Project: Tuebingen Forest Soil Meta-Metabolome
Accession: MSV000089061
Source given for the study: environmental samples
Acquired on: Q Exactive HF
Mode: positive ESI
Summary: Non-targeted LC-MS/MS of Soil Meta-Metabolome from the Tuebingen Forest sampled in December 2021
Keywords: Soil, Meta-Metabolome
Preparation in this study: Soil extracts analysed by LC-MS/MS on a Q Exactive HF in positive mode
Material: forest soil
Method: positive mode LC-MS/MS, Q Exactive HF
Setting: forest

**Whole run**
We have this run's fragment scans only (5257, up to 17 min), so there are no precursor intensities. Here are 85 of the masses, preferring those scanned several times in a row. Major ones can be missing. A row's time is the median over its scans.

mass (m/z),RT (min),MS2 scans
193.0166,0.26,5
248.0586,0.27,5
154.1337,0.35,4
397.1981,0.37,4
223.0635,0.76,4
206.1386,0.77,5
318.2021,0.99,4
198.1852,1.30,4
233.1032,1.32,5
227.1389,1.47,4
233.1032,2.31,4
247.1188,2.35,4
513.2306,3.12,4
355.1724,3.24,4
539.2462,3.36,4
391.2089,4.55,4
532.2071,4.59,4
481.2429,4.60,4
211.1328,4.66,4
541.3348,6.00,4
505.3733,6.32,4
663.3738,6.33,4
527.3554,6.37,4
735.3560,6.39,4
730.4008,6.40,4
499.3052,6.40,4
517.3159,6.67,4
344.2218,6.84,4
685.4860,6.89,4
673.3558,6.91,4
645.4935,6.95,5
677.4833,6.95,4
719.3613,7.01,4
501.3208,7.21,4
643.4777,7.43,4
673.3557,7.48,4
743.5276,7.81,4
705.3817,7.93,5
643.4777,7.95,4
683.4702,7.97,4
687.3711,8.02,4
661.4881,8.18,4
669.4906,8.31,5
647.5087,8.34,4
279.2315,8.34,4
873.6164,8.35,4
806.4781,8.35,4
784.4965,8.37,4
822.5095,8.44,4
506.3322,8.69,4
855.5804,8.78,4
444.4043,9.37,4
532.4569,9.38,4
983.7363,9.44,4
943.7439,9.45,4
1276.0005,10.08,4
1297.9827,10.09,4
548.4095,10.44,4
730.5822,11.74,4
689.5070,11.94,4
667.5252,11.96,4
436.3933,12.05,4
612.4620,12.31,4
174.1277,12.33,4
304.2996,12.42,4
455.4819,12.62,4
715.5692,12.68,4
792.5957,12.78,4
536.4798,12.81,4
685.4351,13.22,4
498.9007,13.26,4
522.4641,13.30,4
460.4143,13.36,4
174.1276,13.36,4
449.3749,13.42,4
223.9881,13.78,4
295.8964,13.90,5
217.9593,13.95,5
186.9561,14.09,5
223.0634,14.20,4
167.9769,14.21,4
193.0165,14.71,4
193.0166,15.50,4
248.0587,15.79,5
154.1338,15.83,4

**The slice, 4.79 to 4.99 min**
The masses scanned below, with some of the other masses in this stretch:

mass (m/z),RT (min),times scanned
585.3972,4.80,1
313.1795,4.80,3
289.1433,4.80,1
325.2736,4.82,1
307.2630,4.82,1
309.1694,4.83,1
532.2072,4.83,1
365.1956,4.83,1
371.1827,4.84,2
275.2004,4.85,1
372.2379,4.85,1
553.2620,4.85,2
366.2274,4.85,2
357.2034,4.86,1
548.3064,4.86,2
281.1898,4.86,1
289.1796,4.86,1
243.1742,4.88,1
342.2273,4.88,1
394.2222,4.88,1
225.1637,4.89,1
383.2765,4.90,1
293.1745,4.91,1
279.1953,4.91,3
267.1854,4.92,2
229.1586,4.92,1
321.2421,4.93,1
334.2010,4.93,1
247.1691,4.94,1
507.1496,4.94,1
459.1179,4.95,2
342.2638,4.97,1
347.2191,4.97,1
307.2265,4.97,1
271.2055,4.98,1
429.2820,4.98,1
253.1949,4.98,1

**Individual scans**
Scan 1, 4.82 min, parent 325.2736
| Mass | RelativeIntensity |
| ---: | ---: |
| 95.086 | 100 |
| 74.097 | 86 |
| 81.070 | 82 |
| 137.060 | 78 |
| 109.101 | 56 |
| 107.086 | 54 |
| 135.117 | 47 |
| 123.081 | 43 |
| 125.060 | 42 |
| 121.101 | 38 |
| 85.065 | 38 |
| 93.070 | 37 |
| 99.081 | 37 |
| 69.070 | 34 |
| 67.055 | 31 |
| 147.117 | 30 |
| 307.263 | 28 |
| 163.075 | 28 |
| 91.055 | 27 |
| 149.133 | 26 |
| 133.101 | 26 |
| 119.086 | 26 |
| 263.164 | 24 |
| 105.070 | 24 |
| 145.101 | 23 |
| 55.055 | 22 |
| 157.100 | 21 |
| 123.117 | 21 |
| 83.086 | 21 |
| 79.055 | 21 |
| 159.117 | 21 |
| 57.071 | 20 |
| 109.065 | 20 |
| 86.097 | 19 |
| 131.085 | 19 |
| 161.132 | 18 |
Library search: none. No formula scored well. Precursor loses H2O to 307.263. Low-mass fragments fit 149.133 C11H17+, 125.060 C7H9O2+, 123.081 C8H11O+, 119.086 C9H11+, 109.101 C8H13+, 109.065 C7H9O+, 107.086 C8H11+, 105.070 C8H9+, 99.081 C6H11O+, 95.086 C7H11+, 93.070 C7H9+, 91.055 C7H7+, 86.097 C5H12N+, 85.065 C5H9O+, 83.086 C6H11+, 81.070 C6H9+, 79.055 C6H7+, 74.097 C4H12N+, 69.070 C5H9+. Commonly read as 91.055 (benzyl or tropylium), 86.097 (leucine or isoleucine immonium), though other structures fit.

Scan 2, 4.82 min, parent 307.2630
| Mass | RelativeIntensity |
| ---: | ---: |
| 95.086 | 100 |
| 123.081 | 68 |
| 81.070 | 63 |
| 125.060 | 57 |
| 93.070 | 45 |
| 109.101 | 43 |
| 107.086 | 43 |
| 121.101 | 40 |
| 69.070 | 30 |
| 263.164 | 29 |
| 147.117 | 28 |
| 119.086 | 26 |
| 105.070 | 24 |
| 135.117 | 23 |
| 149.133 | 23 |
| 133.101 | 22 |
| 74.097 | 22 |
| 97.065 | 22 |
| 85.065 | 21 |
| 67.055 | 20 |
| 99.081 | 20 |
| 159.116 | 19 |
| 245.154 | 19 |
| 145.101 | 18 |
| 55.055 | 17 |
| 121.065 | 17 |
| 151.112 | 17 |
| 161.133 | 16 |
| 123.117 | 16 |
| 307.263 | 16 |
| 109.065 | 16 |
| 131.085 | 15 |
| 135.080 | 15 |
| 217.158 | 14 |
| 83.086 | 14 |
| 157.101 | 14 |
Composition C20H35O2+; not identified further.
Peak formulas, by exact mass:
m/z 55.055 C4H7+
m/z 67.055 C5H7+
m/z 69.070 C5H9+
m/z 81.070 C6H9+
m/z 83.086 C6H11+
m/z 85.065 C5H9O+
m/z 93.070 C7H9+
m/z 95.086 C7H11+
m/z 97.065 C6H9O+
m/z 99.081 C6H11O+
m/z 105.070 C8H9+
m/z 107.086 C8H11+
m/z 109.065 C7H9O+
m/z 109.101 C8H13+
m/z 119.086 C9H11+
m/z 121.065 C8H9O+
m/z 123.081 C8H11O+
m/z 125.060 C7H9O2+
m/z 135.080 C9H11O+
m/z 149.133 C11H17+
m/z 151.112 C10H15O+
m/z 157.101 C12H13+
m/z 161.133 C12H17+
m/z 307.263 C20H35O2+ precursor

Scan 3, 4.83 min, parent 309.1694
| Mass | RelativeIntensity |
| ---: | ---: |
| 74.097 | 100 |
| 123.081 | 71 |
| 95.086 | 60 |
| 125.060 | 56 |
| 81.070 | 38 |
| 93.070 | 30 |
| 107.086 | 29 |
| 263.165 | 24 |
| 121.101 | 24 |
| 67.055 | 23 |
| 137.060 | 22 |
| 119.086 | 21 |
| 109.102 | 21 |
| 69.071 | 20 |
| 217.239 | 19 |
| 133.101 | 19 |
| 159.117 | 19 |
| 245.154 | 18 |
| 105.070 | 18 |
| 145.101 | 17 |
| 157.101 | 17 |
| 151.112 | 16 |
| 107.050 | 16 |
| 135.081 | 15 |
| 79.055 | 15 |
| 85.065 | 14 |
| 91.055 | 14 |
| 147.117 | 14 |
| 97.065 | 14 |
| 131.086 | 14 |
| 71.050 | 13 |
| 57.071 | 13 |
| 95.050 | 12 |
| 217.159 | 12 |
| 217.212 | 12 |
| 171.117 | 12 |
C17H25O5+; most likely C17H24O5 as [M+H]+. No structure assigned.
Peak formulas, by exact mass:
m/z 57.071 C4H9+
m/z 67.055 C5H7+
m/z 69.071 C5H9+
m/z 71.050 C4H7O+
m/z 79.055 C6H7+
m/z 81.070 C6H9+
m/z 85.065 C5H9O+
m/z 91.055 C7H7+
m/z 93.070 C7H9+
m/z 95.050 C6H7O+
m/z 95.086 C7H11+
m/z 97.065 C6H9O+
m/z 105.070 C8H9+
m/z 107.050 C7H7O+
m/z 107.086 C8H11+
m/z 109.102 C8H13+
m/z 119.086 C9H11+
m/z 123.081 C8H11O+
m/z 125.060 C7H9O2+
m/z 135.081 C9H11O+
m/z 137.060 C8H9O2+
m/z 151.112 C10H15O+
m/z 157.101 C12H13+
m/z 171.117 C13H15+
m/z 217.159 C15H21O+ (C2H4O4 lost)
m/z 245.154 C16H21O2+ (CH2O2 + H2O lost)
m/z 263.165 C16H23O3+ (CH2O2 lost)

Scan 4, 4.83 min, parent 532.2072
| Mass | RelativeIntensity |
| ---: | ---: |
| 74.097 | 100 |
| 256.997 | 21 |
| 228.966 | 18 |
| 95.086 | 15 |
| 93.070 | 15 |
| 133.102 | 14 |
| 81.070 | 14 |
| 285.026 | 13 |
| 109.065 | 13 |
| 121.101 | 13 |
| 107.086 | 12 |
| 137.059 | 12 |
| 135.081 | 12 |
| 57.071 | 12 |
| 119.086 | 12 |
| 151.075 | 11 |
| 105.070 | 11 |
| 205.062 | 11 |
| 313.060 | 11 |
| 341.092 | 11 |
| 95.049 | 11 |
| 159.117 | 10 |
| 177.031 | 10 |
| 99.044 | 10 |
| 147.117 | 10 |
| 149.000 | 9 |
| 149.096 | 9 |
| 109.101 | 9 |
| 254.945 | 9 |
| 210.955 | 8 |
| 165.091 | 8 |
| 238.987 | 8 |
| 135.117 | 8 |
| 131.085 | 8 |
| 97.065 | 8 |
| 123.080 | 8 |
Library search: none. No formula scored well. Low-mass fragments fit 135.081 C9H11O+, 123.080 C8H11O+, 119.086 C9H11+, 109.101 C8H13+, 109.065 C7H9O+, 107.086 C8H11+, 105.070 C8H9+, 99.044 C5H7O2+, 97.065 C6H9O+, 95.086 C7H11+, 95.049 C6H7O+, 93.070 C7H9+, 81.070 C6H9+.

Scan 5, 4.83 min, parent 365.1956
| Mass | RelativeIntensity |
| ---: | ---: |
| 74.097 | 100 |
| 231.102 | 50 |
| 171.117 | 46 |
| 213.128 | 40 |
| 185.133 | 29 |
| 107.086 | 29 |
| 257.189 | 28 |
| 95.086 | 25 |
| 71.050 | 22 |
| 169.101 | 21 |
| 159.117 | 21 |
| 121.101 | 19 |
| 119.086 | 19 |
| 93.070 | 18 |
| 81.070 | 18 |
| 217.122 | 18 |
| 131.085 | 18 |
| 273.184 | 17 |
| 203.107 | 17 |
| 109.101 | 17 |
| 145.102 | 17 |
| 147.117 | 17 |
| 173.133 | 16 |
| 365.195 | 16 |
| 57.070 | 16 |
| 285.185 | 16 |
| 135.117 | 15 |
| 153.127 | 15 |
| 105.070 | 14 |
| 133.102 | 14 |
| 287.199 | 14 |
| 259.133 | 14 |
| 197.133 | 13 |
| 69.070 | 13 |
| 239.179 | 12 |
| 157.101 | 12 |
C20H29O6+; most likely C20H28O6 as [M+H]+. No structure assigned.
Peak formulas, by exact mass:
m/z 57.070 C4H9+
m/z 69.070 C5H9+
m/z 71.050 C4H7O+
m/z 81.070 C6H9+
m/z 93.070 C7H9+
m/z 95.086 C7H11+
m/z 105.070 C8H9+
m/z 107.086 C8H11+
m/z 109.101 C8H13+
m/z 119.086 C9H11+
m/z 153.127 C10H17O+
m/z 157.101 C12H13+
m/z 169.101 C13H13+
m/z 171.117 C13H15+
m/z 173.133 C13H17+
m/z 185.133 C14H17+
m/z 197.133 C15H17+
m/z 203.107 C13H15O2+
m/z 213.128 C15H17O+
m/z 217.122 C14H17O2+
m/z 231.102 C14H15O3+
m/z 239.179 C18H23+
m/z 257.189 C18H25O+
m/z 259.133 C16H19O3+
m/z 285.185 C19H25O2+ (CH4O4 lost)
m/z 365.195 C20H29O6+ precursor

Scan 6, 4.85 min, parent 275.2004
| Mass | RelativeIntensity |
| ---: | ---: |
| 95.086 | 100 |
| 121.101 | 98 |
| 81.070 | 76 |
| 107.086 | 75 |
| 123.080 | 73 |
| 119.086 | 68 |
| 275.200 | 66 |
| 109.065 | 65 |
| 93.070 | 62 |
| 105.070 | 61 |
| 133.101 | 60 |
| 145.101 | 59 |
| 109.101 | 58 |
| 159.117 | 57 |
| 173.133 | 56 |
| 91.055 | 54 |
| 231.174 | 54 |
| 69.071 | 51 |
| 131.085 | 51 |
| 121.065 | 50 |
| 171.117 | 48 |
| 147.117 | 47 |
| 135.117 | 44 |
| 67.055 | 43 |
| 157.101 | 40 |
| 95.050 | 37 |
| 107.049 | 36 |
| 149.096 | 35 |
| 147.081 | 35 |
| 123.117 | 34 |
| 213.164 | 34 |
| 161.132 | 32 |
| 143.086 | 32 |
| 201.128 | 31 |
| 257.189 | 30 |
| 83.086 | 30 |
Composition C18H27O2+; not identified further.
Peak formulas, by exact mass:
m/z 67.055 C5H7+
m/z 69.071 C5H9+
m/z 81.070 C6H9+
m/z 83.086 C6H11+
m/z 91.055 C7H7+
m/z 93.070 C7H9+
m/z 95.050 C6H7O+
m/z 95.086 C7H11+
m/z 105.070 C8H9+
m/z 107.049 C7H7O+
m/z 107.086 C8H11+
m/z 109.065 C7H9O+
m/z 109.101 C8H13+
m/z 119.086 C9H11+
m/z 121.065 C8H9O+
m/z 123.080 C8H11O+
m/z 143.086 C11H11+
m/z 147.081 C10H11O+
m/z 149.096 C10H13O+
m/z 157.101 C12H13+
m/z 161.132 C12H17+
m/z 171.117 C13H15+
m/z 173.133 C13H17+
m/z 201.128 C14H17O+ (C4H10O lost)
m/z 213.164 C16H21+ (C2H6O2 lost)
m/z 231.174 C16H23O+ (C2H4O lost)
m/z 275.200 C18H27O2+ precursor

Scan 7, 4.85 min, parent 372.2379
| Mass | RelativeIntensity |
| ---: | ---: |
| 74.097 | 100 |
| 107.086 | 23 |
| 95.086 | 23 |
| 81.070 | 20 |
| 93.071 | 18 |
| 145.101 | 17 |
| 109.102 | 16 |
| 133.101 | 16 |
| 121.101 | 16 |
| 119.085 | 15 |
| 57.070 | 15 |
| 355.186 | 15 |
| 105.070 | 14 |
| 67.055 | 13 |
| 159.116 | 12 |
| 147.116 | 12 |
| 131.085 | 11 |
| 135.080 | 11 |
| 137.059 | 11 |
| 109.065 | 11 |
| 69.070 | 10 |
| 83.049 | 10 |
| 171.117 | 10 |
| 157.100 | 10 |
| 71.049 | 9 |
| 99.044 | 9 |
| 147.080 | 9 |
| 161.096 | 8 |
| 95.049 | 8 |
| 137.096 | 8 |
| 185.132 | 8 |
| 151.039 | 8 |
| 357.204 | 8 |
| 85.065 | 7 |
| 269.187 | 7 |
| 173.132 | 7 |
Composition C19H34NO6+; not identified further.
Peak formulas, by exact mass:
m/z 57.070 C4H9+
m/z 67.055 C5H7+
m/z 69.070 C5H9+
m/z 71.049 C4H7O+
m/z 81.070 C6H9+
m/z 83.049 C5H7O+
m/z 85.065 C5H9O+
m/z 93.071 C7H9+
m/z 95.049 C6H7O+
m/z 95.086 C7H11+
m/z 99.044 C5H7O2+
m/z 105.070 C8H9+
m/z 107.086 C8H11+
m/z 109.065 C7H9O+
m/z 109.102 C8H13+
m/z 119.085 C9H11+
m/z 135.080 C9H11O+
m/z 137.059 C8H9O2+
m/z 137.096 C9H13O+
m/z 147.080 C10H11O+
m/z 151.039 C8H7O3+
m/z 161.096 C11H13O+
m/z 171.117 C13H15+
m/z 173.132 C13H17+
m/z 185.132 C14H17+

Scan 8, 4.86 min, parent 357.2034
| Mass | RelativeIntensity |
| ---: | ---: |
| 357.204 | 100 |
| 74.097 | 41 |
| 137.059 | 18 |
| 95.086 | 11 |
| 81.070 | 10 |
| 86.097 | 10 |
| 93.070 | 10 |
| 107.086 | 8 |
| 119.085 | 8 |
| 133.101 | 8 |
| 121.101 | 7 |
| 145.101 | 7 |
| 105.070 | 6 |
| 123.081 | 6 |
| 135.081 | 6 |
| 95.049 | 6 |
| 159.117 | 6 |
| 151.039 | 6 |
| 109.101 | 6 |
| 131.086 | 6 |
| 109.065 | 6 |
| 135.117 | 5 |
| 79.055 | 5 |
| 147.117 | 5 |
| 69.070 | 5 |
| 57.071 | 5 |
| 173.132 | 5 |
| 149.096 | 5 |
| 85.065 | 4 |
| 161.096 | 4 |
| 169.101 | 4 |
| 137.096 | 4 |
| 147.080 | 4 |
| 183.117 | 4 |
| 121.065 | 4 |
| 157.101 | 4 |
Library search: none. No formula scored well. Low-mass fragments fit 173.132 C13H17+, 151.039 C8H7O3+, 149.096 C10H13O+, 137.096 C9H13O+, 135.081 C9H11O+, 123.081 C8H11O+, 121.065 C8H9O+, 119.085 C9H11+, 109.101 C8H13+, 109.065 C7H9O+, 107.086 C8H11+, 105.070 C8H9+, 95.086 C7H11+, 95.049 C6H7O+, 93.070 C7H9+, 86.097 C5H12N+, 85.065 C5H9O+, 79.055 C6H7+. Commonly read as 86.097 (leucine or isoleucine immonium), though other structures fit.

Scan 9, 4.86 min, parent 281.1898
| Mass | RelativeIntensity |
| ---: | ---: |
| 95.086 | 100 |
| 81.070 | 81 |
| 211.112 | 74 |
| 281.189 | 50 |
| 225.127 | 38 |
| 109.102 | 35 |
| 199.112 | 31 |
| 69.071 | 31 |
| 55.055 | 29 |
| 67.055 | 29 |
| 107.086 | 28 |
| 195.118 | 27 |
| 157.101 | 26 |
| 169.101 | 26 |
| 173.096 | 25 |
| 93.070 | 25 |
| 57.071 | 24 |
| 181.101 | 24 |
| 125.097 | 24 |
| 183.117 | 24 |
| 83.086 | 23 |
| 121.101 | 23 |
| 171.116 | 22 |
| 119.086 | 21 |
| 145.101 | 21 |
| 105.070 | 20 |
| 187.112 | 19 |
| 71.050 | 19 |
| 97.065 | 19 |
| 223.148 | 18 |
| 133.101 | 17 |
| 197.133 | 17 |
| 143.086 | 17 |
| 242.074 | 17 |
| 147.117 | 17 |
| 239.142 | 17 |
Tentative composition C20H25O+.
Peak formulas, by exact mass:
m/z 55.055 C4H7+
m/z 57.071 C4H9+
m/z 67.055 C5H7+
m/z 69.071 C5H9+
m/z 71.050 C4H7O+
m/z 81.070 C6H9+
m/z 83.086 C6H11+
m/z 93.070 C7H9+
m/z 95.086 C7H11+
m/z 97.065 C6H9O+
m/z 105.070 C8H9+
m/z 107.086 C8H11+
m/z 109.102 C8H13+
m/z 119.086 C9H11+
m/z 125.097 C8H13O+
m/z 143.086 C11H11+
m/z 157.101 C12H13+
m/z 169.101 C13H13+
m/z 171.116 C13H15+
m/z 173.096 C12H13O+
m/z 181.101 C14H13+
m/z 183.117 C14H15+ (C6H10O lost)
m/z 187.112 C13H15O+ (C7H10 lost)
m/z 195.118 C15H15+ (C5H10O lost)
m/z 197.133 C15H17+ (C5H8O lost)
m/z 199.112 C14H15O+ (C6H10 lost)
m/z 211.112 C15H15O+ (C5H10 lost)
m/z 223.148 C17H19+ (C3H6O lost)
m/z 225.127 C16H17O+ (C4H8 lost)
m/z 239.142 C17H19O+ (C3H6 lost)
m/z 281.189 C20H25O+ precursor

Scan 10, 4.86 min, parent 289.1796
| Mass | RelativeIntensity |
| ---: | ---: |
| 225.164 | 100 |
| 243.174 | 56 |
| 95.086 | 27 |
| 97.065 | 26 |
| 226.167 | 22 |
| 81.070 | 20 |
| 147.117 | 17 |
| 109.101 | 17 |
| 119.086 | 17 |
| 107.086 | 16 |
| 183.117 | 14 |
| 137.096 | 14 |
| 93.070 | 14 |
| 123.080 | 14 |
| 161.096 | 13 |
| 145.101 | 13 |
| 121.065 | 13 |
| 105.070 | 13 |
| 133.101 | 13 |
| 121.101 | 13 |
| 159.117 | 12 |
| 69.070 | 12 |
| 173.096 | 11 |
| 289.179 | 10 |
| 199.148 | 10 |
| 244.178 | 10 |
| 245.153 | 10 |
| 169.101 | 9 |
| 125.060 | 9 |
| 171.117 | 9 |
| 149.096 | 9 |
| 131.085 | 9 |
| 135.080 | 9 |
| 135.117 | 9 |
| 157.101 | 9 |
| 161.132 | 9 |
C18H25O3+; most likely C18H24O3 as [M+H]+. No structure assigned.
Peak formulas, by exact mass:
m/z 69.070 C5H9+
m/z 81.070 C6H9+
m/z 93.070 C7H9+
m/z 95.086 C7H11+
m/z 97.065 C6H9O+
m/z 105.070 C8H9+
m/z 107.086 C8H11+
m/z 109.101 C8H13+
m/z 119.086 C9H11+
m/z 121.065 C8H9O+
m/z 123.080 C8H11O+
m/z 125.060 C7H9O2+
m/z 135.080 C9H11O+
m/z 137.096 C9H13O+
m/z 149.096 C10H13O+
m/z 157.101 C12H13+
m/z 161.096 C11H13O+
m/z 161.132 C12H17+
m/z 169.101 C13H13+
m/z 171.117 C13H15+
m/z 173.096 C12H13O+
m/z 183.117 C14H15+
m/z 199.148 C15H19+ (C3H6O3 lost)
m/z 225.164 C17H21+ (CH2O2 + H2O lost)
m/z 243.174 C17H23O+ (CH2O2 lost)
m/z 289.179 C18H25O3+ precursor

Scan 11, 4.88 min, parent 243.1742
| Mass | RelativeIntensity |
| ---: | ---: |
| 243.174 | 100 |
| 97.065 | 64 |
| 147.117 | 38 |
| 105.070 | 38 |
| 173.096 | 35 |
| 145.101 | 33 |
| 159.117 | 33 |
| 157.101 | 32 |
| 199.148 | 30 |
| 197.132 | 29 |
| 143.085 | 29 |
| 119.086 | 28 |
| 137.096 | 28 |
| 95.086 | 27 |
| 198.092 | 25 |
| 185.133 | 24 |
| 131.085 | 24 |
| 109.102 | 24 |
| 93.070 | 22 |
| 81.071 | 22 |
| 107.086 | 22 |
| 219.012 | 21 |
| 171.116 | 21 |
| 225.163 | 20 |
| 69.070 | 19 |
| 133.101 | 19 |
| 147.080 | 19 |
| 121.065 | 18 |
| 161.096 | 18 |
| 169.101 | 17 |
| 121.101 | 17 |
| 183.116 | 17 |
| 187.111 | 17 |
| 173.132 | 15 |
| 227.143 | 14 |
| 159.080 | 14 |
Composition C17H23O+; not identified further.
Peak formulas, by exact mass:
m/z 69.070 C5H9+
m/z 81.071 C6H9+
m/z 93.070 C7H9+
m/z 95.086 C7H11+
m/z 97.065 C6H9O+
m/z 105.070 C8H9+
m/z 107.086 C8H11+
m/z 109.102 C8H13+
m/z 119.086 C9H11+
m/z 121.065 C8H9O+
m/z 137.096 C9H13O+
m/z 143.085 C11H11+
m/z 147.080 C10H11O+ (C7H12 lost)
m/z 157.101 C12H13+ (C5H10O lost)
m/z 159.080 C11H11O+ (C6H12 lost)
m/z 161.096 C11H13O+ (C6H10 lost)
m/z 169.101 C13H13+ (C4H10O lost)
m/z 171.116 C13H15+ (C4H8O lost)
m/z 173.096 C12H13O+ (C5H10 lost)
m/z 173.132 C13H17+ (C4H6O lost)
m/z 183.116 C14H15+ (C3H8O lost)
m/z 185.133 C14H17+ (C3H6O lost)
m/z 187.111 C13H15O+ (C4H8 lost)
m/z 197.132 C15H17+ (C2H6O lost)
m/z 199.148 C15H19+ (C2H4O lost)
m/z 225.163 C17H21+ (H2O lost)
m/z 227.143 C16H19O+ (CH4 lost)
m/z 243.174 C17H23O+ precursor

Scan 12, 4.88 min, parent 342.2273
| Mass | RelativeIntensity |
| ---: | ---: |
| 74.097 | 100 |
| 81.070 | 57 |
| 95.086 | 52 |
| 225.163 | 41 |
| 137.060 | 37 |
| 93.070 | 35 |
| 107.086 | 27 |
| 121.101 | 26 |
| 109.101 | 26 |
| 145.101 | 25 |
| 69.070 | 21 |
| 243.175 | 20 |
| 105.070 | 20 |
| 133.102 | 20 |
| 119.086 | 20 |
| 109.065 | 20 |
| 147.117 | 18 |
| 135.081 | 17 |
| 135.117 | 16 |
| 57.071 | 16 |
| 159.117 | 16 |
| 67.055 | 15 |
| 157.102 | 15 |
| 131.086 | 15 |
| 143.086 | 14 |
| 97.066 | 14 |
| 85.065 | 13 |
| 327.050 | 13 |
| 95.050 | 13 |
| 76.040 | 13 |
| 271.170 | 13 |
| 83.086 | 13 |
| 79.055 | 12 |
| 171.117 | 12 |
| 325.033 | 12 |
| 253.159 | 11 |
Tentative composition C18H32NO5+.
Peak formulas, by exact mass:
m/z 57.071 C4H9+
m/z 67.055 C5H7+
m/z 69.070 C5H9+
m/z 79.055 C6H7+
m/z 81.070 C6H9+
m/z 83.086 C6H11+
m/z 85.065 C5H9O+
m/z 93.070 C7H9+
m/z 95.050 C6H7O+
m/z 95.086 C7H11+
m/z 97.066 C6H9O+
m/z 105.070 C8H9+
m/z 107.086 C8H11+
m/z 109.065 C7H9O+
m/z 109.101 C8H13+
m/z 119.086 C9H11+
m/z 135.081 C9H11O+
m/z 137.060 C8H9O2+
m/z 143.086 C11H11+
m/z 157.102 C12H13+
m/z 171.117 C13H15+
m/z 225.163 C17H21+
m/z 243.175 C17H23O+
m/z 253.159 C18H21O+
m/z 271.170 C18H23O2+

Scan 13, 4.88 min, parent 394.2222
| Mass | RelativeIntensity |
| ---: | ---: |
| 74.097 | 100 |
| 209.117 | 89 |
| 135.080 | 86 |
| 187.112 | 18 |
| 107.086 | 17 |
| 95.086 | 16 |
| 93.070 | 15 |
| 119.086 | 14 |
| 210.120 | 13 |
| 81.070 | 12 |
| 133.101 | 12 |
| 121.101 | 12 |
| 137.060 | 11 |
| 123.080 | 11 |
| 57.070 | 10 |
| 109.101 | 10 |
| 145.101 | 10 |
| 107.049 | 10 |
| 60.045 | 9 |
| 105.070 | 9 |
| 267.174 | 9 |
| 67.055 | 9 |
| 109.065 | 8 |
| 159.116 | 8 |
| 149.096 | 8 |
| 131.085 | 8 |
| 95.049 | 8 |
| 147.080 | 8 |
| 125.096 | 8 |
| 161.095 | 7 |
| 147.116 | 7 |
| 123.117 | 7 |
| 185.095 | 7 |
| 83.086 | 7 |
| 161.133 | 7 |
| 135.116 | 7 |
Composition C21H32NO6+; not identified further.
Peak formulas, by exact mass:
m/z 57.070 C4H9+
m/z 67.055 C5H7+
m/z 81.070 C6H9+
m/z 83.086 C6H11+
m/z 93.070 C7H9+
m/z 95.049 C6H7O+
m/z 95.086 C7H11+
m/z 105.070 C8H9+
m/z 107.049 C7H7O+
m/z 107.086 C8H11+
m/z 109.065 C7H9O+
m/z 109.101 C8H13+
m/z 119.086 C9H11+
m/z 123.080 C8H11O+
m/z 125.096 C8H13O+
m/z 135.080 C9H11O+
m/z 137.060 C8H9O2+
m/z 147.080 C10H11O+
m/z 149.096 C10H13O+
m/z 161.095 C11H13O+
m/z 161.133 C12H17+
m/z 185.095 C13H13O+
m/z 187.112 C13H15O+
m/z 209.117 C12H17O3+
m/z 267.174 C19H23O+

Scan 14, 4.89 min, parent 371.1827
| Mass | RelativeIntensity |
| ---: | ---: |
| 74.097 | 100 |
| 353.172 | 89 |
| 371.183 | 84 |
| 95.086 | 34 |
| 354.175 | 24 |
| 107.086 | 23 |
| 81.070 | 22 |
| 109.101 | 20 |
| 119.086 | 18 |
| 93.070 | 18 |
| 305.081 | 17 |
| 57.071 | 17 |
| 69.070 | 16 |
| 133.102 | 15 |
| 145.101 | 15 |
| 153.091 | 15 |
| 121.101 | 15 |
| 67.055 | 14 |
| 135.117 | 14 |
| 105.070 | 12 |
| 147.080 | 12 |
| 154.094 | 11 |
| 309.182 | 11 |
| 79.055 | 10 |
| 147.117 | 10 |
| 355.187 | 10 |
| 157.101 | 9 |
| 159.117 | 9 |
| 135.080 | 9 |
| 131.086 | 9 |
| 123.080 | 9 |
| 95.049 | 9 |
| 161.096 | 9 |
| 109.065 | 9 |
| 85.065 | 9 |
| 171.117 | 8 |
Tentative composition C20H28NaO5+.
Peak formulas, by exact mass:
m/z 57.071 C4H9+
m/z 67.055 C5H7+
m/z 69.070 C5H9+
m/z 79.055 C6H7+
m/z 81.070 C6H9+
m/z 85.065 C5H9O+
m/z 93.070 C7H9+
m/z 95.049 C6H7O+
m/z 95.086 C7H11+
m/z 105.070 C8H9+
m/z 107.086 C8H11+
m/z 109.065 C7H9O+
m/z 109.101 C8H13+
m/z 119.086 C9H11+
m/z 123.080 C8H11O+
m/z 135.080 C9H11O+
m/z 147.080 C10H11O+
m/z 153.091 C9H13O2+
m/z 157.101 C12H13+
m/z 161.096 C11H13O+
m/z 171.117 C13H15+
m/z 309.182 C19H26NaO2+ (CH2O3 lost)
m/z 353.172 C20H26NaO4+ (H2O lost)
m/z 371.183 C20H28NaO5+ precursor

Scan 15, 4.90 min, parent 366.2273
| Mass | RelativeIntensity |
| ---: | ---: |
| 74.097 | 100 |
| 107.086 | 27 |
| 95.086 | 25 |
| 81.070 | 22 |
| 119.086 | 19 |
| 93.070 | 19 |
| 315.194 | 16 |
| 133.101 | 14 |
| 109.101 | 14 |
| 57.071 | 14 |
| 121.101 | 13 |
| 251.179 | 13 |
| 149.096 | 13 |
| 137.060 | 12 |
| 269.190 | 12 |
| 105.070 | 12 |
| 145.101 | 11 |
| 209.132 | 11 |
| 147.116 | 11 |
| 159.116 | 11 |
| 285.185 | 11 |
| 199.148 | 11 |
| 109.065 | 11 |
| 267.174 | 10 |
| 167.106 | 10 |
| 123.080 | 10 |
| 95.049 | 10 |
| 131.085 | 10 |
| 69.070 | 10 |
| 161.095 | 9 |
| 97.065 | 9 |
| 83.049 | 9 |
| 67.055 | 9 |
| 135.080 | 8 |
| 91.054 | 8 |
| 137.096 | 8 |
Composition C20H32NO5+; not identified further.
Peak formulas, by exact mass:
m/z 57.071 C4H9+
m/z 67.055 C5H7+
m/z 69.070 C5H9+
m/z 81.070 C6H9+
m/z 83.049 C5H7O+
m/z 91.054 C7H7+
m/z 93.070 C7H9+
m/z 95.049 C6H7O+
m/z 95.086 C7H11+
m/z 97.065 C6H9O+
m/z 105.070 C8H9+
m/z 107.086 C8H11+
m/z 109.065 C7H9O+
m/z 109.101 C8H13+
m/z 119.086 C9H11+
m/z 123.080 C8H11O+
m/z 135.080 C9H11O+
m/z 137.060 C8H9O2+
m/z 137.096 C9H13O+
m/z 149.096 C10H13O+
m/z 161.095 C11H13O+
m/z 167.106 C10H15O2+
m/z 199.148 C15H19+
m/z 267.174 C19H23O+
m/z 269.190 C19H25O+
m/z 285.185 C19H25O2+

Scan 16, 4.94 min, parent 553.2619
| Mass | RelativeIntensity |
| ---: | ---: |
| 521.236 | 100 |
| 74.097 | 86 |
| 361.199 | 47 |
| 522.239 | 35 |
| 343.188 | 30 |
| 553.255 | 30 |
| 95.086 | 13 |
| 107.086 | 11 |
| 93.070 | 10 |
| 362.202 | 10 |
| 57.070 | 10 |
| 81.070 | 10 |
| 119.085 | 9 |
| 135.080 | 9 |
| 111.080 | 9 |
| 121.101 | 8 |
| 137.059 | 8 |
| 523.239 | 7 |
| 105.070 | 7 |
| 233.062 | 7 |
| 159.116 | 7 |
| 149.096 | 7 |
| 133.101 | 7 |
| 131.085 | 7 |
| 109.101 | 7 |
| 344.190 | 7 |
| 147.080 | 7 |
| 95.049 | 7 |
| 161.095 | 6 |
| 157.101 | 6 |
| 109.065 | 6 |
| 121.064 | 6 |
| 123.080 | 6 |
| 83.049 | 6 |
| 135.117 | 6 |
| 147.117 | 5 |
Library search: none. No formula scored well. Precursor loses CH4O to 521.236. Low-mass fragments fit 157.101 C12H13+, 135.080 C9H11O+, 121.064 C8H9O+, 119.085 C9H11+, 111.080 C7H11O+, 109.101 C8H13+, 109.065 C7H9O+, 107.086 C8H11+, 105.070 C8H9+, 95.086 C7H11+, 95.049 C6H7O+, 93.070 C7H9+, 83.049 C5H7O+, 81.070 C6H9+.

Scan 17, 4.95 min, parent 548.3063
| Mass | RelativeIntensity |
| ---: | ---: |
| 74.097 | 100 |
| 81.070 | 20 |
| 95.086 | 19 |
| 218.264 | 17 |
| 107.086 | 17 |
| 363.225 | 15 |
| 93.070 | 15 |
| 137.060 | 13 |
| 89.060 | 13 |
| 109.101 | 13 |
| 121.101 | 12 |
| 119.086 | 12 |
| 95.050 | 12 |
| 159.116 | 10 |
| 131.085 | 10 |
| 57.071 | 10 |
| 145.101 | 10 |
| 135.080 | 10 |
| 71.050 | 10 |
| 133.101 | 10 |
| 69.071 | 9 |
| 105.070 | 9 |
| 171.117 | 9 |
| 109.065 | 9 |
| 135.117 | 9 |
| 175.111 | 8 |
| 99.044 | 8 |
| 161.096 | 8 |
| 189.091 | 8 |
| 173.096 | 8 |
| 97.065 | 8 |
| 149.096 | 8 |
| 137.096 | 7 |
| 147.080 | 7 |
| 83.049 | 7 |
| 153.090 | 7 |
Tentative composition C26H46NO11+.
Peak formulas, by exact mass:
m/z 57.071 C4H9+
m/z 69.071 C5H9+
m/z 71.050 C4H7O+
m/z 81.070 C6H9+
m/z 83.049 C5H7O+
m/z 89.060 C4H9O2+
m/z 93.070 C7H9+
m/z 95.050 C6H7O+
m/z 95.086 C7H11+
m/z 97.065 C6H9O+
m/z 99.044 C5H7O2+
m/z 105.070 C8H9+
m/z 107.086 C8H11+
m/z 109.065 C7H9O+
m/z 109.101 C8H13+
m/z 119.086 C9H11+
m/z 135.080 C9H11O+
m/z 137.060 C8H9O2+
m/z 137.096 C9H13O+
m/z 147.080 C10H11O+
m/z 149.096 C10H13O+
m/z 153.090 C9H13O2+
m/z 161.096 C11H13O+
m/z 171.117 C13H15+
m/z 173.096 C12H13O+
m/z 175.111 C12H15O+
m/z 189.091 C12H13O2+

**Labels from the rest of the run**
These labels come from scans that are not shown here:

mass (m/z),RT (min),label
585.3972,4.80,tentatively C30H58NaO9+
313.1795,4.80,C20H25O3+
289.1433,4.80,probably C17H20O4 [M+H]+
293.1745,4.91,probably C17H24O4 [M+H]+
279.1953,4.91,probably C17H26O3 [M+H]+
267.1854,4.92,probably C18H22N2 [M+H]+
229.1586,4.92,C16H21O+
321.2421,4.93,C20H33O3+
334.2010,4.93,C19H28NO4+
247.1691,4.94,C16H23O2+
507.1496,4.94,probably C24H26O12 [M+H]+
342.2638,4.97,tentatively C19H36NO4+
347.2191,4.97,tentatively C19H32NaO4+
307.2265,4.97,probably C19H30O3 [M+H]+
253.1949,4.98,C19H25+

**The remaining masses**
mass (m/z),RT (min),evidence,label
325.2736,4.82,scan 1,unassigned
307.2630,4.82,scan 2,C20H35O2+
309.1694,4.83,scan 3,probably C17H24O5 [M+H]+
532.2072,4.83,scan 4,unassigned
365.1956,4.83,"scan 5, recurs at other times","probably C20H28O6 [M+H]+ (perhaps background, or a peak's tail)"
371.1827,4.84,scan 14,tentatively C20H28NaO5+
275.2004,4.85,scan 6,C18H27O2+
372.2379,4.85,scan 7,C19H34NO6+
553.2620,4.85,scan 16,unassigned
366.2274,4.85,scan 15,C20H32NO5+
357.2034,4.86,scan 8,unassigned
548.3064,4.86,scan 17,tentatively C26H46NO11+
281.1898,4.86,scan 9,tentatively C20H25O+
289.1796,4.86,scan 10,probably C18H24O3 [M+H]+
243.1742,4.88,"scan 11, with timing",probably [M+H-2H2O]+ of the molecule that gives 279.1953 (C17H26O3)
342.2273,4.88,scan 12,tentatively C18H32NO5+
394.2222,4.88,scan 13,C21H32NO6+
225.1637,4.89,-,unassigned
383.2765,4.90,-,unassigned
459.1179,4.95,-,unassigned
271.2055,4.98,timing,probably [M+H-2H2O]+ of the molecule that gives 307.2265 (C19H30O3)
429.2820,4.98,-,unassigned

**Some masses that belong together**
- At 4.91 min, 2 masses probably come from one molecule, C17H26O3: 279.1953 [M+H]+ and 243.1742 [M+H-2H2O]+.
- At 4.97 min, 2 masses probably come from one molecule, C19H30O3: 307.2265 [M+H]+ and 271.2055 [M+H-2H2O]+.